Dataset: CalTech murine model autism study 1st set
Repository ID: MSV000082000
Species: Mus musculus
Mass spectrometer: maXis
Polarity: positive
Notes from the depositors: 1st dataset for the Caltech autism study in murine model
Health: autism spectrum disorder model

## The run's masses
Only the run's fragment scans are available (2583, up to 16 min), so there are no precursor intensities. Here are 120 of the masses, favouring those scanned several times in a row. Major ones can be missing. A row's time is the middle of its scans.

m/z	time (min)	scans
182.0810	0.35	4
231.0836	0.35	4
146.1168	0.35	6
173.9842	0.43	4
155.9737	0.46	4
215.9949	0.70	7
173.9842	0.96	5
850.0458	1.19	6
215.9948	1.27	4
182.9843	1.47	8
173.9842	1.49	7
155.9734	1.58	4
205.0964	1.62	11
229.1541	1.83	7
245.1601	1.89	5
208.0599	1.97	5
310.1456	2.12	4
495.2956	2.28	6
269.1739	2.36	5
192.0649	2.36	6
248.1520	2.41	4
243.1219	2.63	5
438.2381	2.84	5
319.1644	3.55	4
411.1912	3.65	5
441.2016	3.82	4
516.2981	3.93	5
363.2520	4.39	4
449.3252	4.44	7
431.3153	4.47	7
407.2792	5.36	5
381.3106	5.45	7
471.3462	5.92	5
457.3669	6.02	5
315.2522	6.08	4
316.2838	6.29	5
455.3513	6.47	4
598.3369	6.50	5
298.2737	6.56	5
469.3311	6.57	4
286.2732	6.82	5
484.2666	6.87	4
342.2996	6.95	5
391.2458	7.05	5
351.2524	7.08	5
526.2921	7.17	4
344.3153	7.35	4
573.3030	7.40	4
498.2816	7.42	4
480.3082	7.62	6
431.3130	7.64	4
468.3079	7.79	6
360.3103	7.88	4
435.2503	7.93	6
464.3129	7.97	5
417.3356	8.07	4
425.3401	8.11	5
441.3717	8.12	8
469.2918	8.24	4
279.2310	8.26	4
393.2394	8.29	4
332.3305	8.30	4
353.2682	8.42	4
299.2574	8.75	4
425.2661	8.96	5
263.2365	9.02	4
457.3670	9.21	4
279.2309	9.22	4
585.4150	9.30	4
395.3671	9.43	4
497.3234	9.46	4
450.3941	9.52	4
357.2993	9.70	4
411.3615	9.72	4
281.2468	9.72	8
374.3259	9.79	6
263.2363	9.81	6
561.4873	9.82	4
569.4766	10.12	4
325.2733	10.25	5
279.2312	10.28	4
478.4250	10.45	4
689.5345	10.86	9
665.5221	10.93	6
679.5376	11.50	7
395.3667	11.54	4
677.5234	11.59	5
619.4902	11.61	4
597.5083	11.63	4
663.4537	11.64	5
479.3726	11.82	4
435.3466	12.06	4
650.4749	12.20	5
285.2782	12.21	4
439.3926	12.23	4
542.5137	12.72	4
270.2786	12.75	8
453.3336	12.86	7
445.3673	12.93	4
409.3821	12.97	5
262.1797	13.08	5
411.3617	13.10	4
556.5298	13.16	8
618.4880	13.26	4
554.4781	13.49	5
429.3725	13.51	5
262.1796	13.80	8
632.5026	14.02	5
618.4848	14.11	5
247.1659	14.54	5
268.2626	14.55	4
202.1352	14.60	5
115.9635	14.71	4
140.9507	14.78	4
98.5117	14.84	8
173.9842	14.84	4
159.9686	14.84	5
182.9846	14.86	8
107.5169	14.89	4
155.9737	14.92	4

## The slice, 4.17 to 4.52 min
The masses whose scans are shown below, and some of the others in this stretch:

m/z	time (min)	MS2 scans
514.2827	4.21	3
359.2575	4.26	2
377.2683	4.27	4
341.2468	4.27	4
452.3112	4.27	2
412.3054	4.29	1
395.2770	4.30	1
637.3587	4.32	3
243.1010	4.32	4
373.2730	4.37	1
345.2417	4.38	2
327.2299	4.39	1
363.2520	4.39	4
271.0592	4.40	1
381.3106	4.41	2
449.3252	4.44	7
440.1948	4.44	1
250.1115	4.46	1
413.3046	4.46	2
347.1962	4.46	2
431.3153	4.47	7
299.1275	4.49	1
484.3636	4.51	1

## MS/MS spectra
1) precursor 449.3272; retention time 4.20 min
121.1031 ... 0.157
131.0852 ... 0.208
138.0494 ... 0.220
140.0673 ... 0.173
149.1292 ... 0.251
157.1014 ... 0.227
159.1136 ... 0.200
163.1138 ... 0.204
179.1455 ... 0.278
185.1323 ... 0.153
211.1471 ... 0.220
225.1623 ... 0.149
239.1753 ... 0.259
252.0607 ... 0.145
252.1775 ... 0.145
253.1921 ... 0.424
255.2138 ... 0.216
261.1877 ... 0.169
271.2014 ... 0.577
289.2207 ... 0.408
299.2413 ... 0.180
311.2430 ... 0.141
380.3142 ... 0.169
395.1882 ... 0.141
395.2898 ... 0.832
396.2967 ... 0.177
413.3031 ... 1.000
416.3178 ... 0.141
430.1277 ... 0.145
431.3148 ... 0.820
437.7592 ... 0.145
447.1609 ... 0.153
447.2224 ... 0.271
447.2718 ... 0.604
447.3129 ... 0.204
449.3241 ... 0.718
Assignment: The ion is C27H45O5+. This scan alone may not settle the call. Much of the strong signal is not assigned to this ion.

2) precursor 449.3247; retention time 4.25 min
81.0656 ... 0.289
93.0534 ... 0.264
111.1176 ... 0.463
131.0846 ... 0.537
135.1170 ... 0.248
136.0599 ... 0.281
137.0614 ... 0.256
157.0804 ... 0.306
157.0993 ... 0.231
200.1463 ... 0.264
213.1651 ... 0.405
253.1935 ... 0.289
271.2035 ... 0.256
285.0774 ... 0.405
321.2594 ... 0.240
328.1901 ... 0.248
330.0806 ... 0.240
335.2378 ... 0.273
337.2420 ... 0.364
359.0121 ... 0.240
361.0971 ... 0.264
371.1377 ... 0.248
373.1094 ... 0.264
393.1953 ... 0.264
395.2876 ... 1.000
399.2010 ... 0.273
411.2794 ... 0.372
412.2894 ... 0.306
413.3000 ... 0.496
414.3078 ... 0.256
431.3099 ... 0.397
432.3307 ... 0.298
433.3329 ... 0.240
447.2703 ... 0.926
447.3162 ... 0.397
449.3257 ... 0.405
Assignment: Tentative composition C27H45O5+. Much of the strong signal is not assigned to this ion.

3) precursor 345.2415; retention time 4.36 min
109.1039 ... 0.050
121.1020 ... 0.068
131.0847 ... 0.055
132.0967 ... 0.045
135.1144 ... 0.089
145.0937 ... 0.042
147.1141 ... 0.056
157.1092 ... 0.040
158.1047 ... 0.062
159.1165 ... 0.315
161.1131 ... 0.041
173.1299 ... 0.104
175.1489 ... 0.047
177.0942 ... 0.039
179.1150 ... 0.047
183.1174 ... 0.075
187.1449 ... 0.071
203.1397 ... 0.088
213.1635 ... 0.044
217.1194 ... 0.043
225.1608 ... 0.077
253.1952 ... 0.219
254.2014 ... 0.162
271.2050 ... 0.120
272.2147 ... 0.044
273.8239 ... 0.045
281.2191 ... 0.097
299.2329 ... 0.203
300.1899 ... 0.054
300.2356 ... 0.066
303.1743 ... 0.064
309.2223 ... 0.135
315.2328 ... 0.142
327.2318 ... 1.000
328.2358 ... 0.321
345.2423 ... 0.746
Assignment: Tentative composition C22H33O3+. Another ion of the same compound would help confirm this.

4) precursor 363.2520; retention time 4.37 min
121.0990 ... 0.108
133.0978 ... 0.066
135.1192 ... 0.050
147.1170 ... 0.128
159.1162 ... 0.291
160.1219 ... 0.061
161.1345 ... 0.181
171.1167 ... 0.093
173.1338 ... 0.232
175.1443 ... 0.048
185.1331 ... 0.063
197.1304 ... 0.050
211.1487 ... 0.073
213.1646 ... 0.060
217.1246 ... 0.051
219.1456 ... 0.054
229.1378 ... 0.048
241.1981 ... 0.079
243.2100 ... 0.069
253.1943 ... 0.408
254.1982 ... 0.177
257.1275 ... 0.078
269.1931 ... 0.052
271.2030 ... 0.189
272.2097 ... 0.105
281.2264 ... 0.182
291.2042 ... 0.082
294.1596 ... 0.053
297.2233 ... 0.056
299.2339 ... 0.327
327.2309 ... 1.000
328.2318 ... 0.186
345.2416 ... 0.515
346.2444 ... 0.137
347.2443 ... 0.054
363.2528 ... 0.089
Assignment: The ion is C22H35O4+. This scan alone may not settle the call.
Chance of each structure for C22H34O4 [M+H]+: CC1C(=O)OC2CC3C4CCC5CC(O)C(O)CC5(C)C4CCC3(C)C21 (0.08) | CC1C(=O)OC2CC3C4CCC5CC(O)CCC5(C)C4CC(O)C3(C)C21 (0.05) | CC12CCC(O)CC1CCC1C2CCC2(C)C(C=CC(=O)O)CCC12O (0.03) | other (0.84)
Annotated peaks: 363.2528: C22H35O4+ precursor | 345.2416: C22H33O3+ | 327.2309: C22H31O2+ | 253.1943: C19H25+ | 243.2100: C18H27+ | 171.1167: C13H15+ | 159.1162: C12H15+ | 147.1170: C11H15+

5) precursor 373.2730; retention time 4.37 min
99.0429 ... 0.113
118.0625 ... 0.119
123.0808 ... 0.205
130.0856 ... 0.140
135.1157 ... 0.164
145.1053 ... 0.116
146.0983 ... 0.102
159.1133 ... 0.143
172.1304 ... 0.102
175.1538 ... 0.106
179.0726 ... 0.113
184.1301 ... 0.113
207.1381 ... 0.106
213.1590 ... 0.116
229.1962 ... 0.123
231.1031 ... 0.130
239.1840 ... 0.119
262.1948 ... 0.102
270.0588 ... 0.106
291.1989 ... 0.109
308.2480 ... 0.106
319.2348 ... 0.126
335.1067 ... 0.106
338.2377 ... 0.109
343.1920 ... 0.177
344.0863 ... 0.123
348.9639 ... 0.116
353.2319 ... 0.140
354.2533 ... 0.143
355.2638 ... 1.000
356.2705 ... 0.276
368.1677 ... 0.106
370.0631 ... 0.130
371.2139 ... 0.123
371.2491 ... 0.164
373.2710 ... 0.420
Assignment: Tentative composition C24H37O3+.

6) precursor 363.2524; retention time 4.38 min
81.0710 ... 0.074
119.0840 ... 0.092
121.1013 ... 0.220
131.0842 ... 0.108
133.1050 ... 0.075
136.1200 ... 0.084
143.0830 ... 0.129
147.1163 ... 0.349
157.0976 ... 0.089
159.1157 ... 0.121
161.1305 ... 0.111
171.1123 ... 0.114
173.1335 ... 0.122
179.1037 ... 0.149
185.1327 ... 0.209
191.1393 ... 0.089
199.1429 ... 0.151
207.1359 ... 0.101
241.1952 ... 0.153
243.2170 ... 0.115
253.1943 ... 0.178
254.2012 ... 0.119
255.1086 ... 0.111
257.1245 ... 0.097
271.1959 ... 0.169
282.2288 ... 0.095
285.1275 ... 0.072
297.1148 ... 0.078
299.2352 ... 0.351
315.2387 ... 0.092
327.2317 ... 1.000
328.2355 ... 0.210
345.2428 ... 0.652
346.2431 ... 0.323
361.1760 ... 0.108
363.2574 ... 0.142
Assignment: The ion is C22H35O4+.

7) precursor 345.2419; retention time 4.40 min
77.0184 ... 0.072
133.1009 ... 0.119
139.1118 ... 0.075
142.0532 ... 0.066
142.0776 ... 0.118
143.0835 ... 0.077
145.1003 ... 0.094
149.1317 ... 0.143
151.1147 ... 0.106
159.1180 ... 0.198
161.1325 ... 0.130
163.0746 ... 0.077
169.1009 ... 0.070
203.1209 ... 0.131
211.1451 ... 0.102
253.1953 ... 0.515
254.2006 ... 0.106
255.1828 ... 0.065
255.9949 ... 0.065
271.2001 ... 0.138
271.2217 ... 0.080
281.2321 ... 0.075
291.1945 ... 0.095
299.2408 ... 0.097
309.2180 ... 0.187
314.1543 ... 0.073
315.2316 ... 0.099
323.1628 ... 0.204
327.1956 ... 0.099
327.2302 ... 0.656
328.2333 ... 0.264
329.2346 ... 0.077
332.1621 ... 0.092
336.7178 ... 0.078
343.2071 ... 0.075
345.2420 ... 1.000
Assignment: The ion is C22H33O3+.

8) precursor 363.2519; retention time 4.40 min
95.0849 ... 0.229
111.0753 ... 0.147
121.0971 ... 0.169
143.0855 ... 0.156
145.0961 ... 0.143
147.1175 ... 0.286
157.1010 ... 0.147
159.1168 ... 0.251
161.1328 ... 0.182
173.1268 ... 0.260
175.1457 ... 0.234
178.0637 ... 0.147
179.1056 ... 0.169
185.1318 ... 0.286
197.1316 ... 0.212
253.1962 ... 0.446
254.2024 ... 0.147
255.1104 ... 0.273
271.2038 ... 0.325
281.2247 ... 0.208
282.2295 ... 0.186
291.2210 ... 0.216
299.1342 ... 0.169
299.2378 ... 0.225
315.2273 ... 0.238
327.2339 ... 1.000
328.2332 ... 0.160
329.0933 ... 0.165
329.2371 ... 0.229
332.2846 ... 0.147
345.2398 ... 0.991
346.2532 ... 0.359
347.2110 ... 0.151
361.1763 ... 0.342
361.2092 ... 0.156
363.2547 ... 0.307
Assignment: The ion is C22H35O4+.

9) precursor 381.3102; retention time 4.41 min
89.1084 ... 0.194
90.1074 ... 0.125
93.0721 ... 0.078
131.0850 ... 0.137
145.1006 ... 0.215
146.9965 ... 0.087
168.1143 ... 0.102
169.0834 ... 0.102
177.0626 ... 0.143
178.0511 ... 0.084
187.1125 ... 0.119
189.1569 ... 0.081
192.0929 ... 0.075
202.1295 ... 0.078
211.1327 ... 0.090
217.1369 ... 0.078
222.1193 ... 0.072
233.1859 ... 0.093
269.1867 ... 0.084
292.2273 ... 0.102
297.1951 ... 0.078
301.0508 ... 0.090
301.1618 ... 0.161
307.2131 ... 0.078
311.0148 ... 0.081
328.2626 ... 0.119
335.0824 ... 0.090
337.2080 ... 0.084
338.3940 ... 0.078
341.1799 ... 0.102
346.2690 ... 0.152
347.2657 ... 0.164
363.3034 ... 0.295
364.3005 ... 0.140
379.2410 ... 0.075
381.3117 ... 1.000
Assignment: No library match. Formula: undetermined. Low-mass fragments fit 145.1006 C11H13+, 131.0850 C10H11+.

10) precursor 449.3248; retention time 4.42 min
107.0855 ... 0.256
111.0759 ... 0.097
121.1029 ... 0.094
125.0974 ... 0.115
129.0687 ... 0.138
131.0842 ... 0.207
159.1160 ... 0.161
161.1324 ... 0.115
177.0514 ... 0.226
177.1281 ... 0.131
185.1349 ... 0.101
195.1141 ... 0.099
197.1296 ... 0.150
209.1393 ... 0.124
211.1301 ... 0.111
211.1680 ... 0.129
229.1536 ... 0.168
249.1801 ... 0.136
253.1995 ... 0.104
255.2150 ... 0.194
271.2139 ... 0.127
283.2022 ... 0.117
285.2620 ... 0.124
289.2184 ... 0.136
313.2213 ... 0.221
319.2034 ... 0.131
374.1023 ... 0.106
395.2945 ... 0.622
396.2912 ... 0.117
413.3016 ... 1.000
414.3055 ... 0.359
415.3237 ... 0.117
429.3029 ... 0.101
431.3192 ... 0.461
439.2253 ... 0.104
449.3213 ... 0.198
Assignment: The ion is C27H45O5+.

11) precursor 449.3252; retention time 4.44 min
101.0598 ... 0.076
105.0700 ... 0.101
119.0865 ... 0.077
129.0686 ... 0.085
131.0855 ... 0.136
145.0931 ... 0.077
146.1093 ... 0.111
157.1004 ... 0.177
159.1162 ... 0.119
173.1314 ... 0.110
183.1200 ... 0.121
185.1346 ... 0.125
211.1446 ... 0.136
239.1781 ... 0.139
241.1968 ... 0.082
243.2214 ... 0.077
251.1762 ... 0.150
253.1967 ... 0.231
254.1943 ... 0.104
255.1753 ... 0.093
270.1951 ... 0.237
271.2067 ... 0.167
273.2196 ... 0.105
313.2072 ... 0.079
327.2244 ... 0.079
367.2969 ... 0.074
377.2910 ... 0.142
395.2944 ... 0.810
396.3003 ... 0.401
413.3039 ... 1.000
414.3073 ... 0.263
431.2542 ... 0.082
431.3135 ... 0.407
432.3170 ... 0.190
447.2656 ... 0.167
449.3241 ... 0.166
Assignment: The ion is C27H45O5+.

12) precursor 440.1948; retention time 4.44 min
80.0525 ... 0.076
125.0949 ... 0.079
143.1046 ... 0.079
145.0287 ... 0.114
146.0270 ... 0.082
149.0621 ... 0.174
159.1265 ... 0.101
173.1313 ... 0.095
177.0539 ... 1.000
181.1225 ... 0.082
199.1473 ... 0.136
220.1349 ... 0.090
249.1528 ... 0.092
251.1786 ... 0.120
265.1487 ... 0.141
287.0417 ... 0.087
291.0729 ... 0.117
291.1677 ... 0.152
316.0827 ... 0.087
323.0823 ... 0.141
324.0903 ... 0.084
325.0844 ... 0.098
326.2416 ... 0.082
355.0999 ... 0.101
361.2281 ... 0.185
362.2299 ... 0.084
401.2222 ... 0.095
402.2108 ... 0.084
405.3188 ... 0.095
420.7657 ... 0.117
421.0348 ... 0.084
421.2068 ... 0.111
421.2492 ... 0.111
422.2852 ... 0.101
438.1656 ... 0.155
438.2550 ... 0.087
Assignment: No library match. Formula: undetermined. Low-mass fragments fit 173.1313 C13H17+.

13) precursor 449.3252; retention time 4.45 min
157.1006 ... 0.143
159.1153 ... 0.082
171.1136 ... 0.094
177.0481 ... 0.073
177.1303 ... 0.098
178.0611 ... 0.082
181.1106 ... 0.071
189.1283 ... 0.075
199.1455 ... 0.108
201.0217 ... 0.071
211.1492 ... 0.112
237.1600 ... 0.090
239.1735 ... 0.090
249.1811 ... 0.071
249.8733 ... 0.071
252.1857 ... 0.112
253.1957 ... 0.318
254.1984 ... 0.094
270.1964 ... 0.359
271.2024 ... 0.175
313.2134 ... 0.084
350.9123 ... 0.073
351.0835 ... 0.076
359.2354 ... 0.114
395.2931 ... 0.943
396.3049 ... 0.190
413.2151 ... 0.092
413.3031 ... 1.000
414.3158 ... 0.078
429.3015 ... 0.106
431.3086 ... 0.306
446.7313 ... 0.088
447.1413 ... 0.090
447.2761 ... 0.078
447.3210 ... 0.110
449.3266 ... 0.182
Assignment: The ion is C27H45O5+. Class: Steroids and steroid derivatives.
Annotated peaks: 413.3031: C27H41O3+ | 395.2931: C27H39O2+ | 270.1964: C19H26O+• | 159.1153: C12H15+ | 157.1006: C12H13+

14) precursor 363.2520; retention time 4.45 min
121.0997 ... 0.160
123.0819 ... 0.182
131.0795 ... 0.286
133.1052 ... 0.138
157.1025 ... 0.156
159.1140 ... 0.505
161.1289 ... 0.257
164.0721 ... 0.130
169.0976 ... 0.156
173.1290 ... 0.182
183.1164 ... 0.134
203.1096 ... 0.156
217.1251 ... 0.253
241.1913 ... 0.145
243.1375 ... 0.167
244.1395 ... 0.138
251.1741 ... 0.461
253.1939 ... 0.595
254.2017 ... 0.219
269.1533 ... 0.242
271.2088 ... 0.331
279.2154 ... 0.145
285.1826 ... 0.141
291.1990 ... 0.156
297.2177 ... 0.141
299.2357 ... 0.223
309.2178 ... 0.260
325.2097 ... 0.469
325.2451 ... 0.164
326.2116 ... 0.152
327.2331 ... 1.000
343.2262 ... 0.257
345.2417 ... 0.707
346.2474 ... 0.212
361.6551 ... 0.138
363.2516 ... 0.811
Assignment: Ion C22H35O4+, likely [M+H]+ of C22H34O4; structure open. Much of the strong signal is not assigned to this ion.

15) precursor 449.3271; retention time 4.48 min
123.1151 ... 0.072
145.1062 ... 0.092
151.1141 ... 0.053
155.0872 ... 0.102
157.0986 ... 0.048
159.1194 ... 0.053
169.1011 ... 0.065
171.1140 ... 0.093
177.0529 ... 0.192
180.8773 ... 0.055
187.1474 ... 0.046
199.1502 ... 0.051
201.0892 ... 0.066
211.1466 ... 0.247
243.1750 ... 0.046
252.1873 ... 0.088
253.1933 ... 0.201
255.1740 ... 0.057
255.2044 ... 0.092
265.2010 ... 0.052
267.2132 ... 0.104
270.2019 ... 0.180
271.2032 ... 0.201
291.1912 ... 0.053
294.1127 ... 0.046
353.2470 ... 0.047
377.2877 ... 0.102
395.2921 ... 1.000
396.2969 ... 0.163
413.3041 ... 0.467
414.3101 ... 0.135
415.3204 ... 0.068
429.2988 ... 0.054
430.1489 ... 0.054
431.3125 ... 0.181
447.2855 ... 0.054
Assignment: The ion is C27H45O5+. Class: Steroids and steroid derivatives.
Chance of each structure for C27H46O6 [M+H-H2O]+: CC(CCCC(C)C1C(O)CC2C3C(O)CC4CC(O)CCC4(C)C3CC(O)C21C)C(=O)O (0.10) | other (0.90)
Annotated peaks: 431.3125: C27H43O4+ | 413.3041: C27H41O3+ | 395.2921: C27H39O2+ | 353.2470: C24H33O2+ | 211.1466: C16H19+ | 201.0892: C13H13O2+ | 187.1474: C14H19+ | 177.0529: C10H9O3+ | 169.1011: C13H13+

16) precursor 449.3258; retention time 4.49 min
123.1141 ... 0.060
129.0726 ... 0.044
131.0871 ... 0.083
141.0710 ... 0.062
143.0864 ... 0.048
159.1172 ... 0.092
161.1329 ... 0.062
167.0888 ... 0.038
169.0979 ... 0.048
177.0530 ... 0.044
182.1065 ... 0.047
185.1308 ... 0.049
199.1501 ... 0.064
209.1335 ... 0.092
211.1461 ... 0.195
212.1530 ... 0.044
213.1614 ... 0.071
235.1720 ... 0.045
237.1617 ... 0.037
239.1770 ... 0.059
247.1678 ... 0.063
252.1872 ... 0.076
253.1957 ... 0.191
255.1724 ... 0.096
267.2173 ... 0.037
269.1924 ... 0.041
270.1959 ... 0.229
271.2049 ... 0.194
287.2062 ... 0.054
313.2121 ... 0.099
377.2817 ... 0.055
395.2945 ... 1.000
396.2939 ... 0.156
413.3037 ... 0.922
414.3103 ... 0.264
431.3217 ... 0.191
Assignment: The ion is C27H45O5+.

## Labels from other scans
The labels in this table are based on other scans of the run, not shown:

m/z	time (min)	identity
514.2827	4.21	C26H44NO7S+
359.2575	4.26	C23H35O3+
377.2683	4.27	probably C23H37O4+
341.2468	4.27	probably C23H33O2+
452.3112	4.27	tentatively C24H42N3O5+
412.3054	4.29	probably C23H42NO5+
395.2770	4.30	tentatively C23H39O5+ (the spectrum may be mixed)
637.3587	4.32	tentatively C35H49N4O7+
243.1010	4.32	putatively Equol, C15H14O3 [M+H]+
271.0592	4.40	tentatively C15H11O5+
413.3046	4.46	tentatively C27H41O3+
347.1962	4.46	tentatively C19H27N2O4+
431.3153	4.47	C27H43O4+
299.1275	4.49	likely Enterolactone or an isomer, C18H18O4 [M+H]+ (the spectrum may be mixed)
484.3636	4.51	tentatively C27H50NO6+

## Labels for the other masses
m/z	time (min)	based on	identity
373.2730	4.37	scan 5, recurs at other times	tentatively C24H37O3+ (perhaps background, or a peak's tail)
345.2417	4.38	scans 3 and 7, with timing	probably [M+H-H2O]+ of the molecule that gives 363.2520 (C22H34O4)
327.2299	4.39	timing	probably [M+H-2H2O]+ of the molecule that gives 363.2520 (C22H34O4)
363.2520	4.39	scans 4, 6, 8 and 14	probably C22H34O4 [M+H]+ (the spectrum may be mixed)
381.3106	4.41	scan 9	unknown
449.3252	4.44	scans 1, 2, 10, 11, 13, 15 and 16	probably C27H45O5+ (the spectrum may be mixed)
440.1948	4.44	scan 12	unknown
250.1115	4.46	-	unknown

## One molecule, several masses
- At 4.39 min, 3 masses probably come from one molecule, C22H34O4: 363.2520 [M+H]+, 345.2417 [M+H-H2O]+ and 327.2299 [M+H-2H2O]+.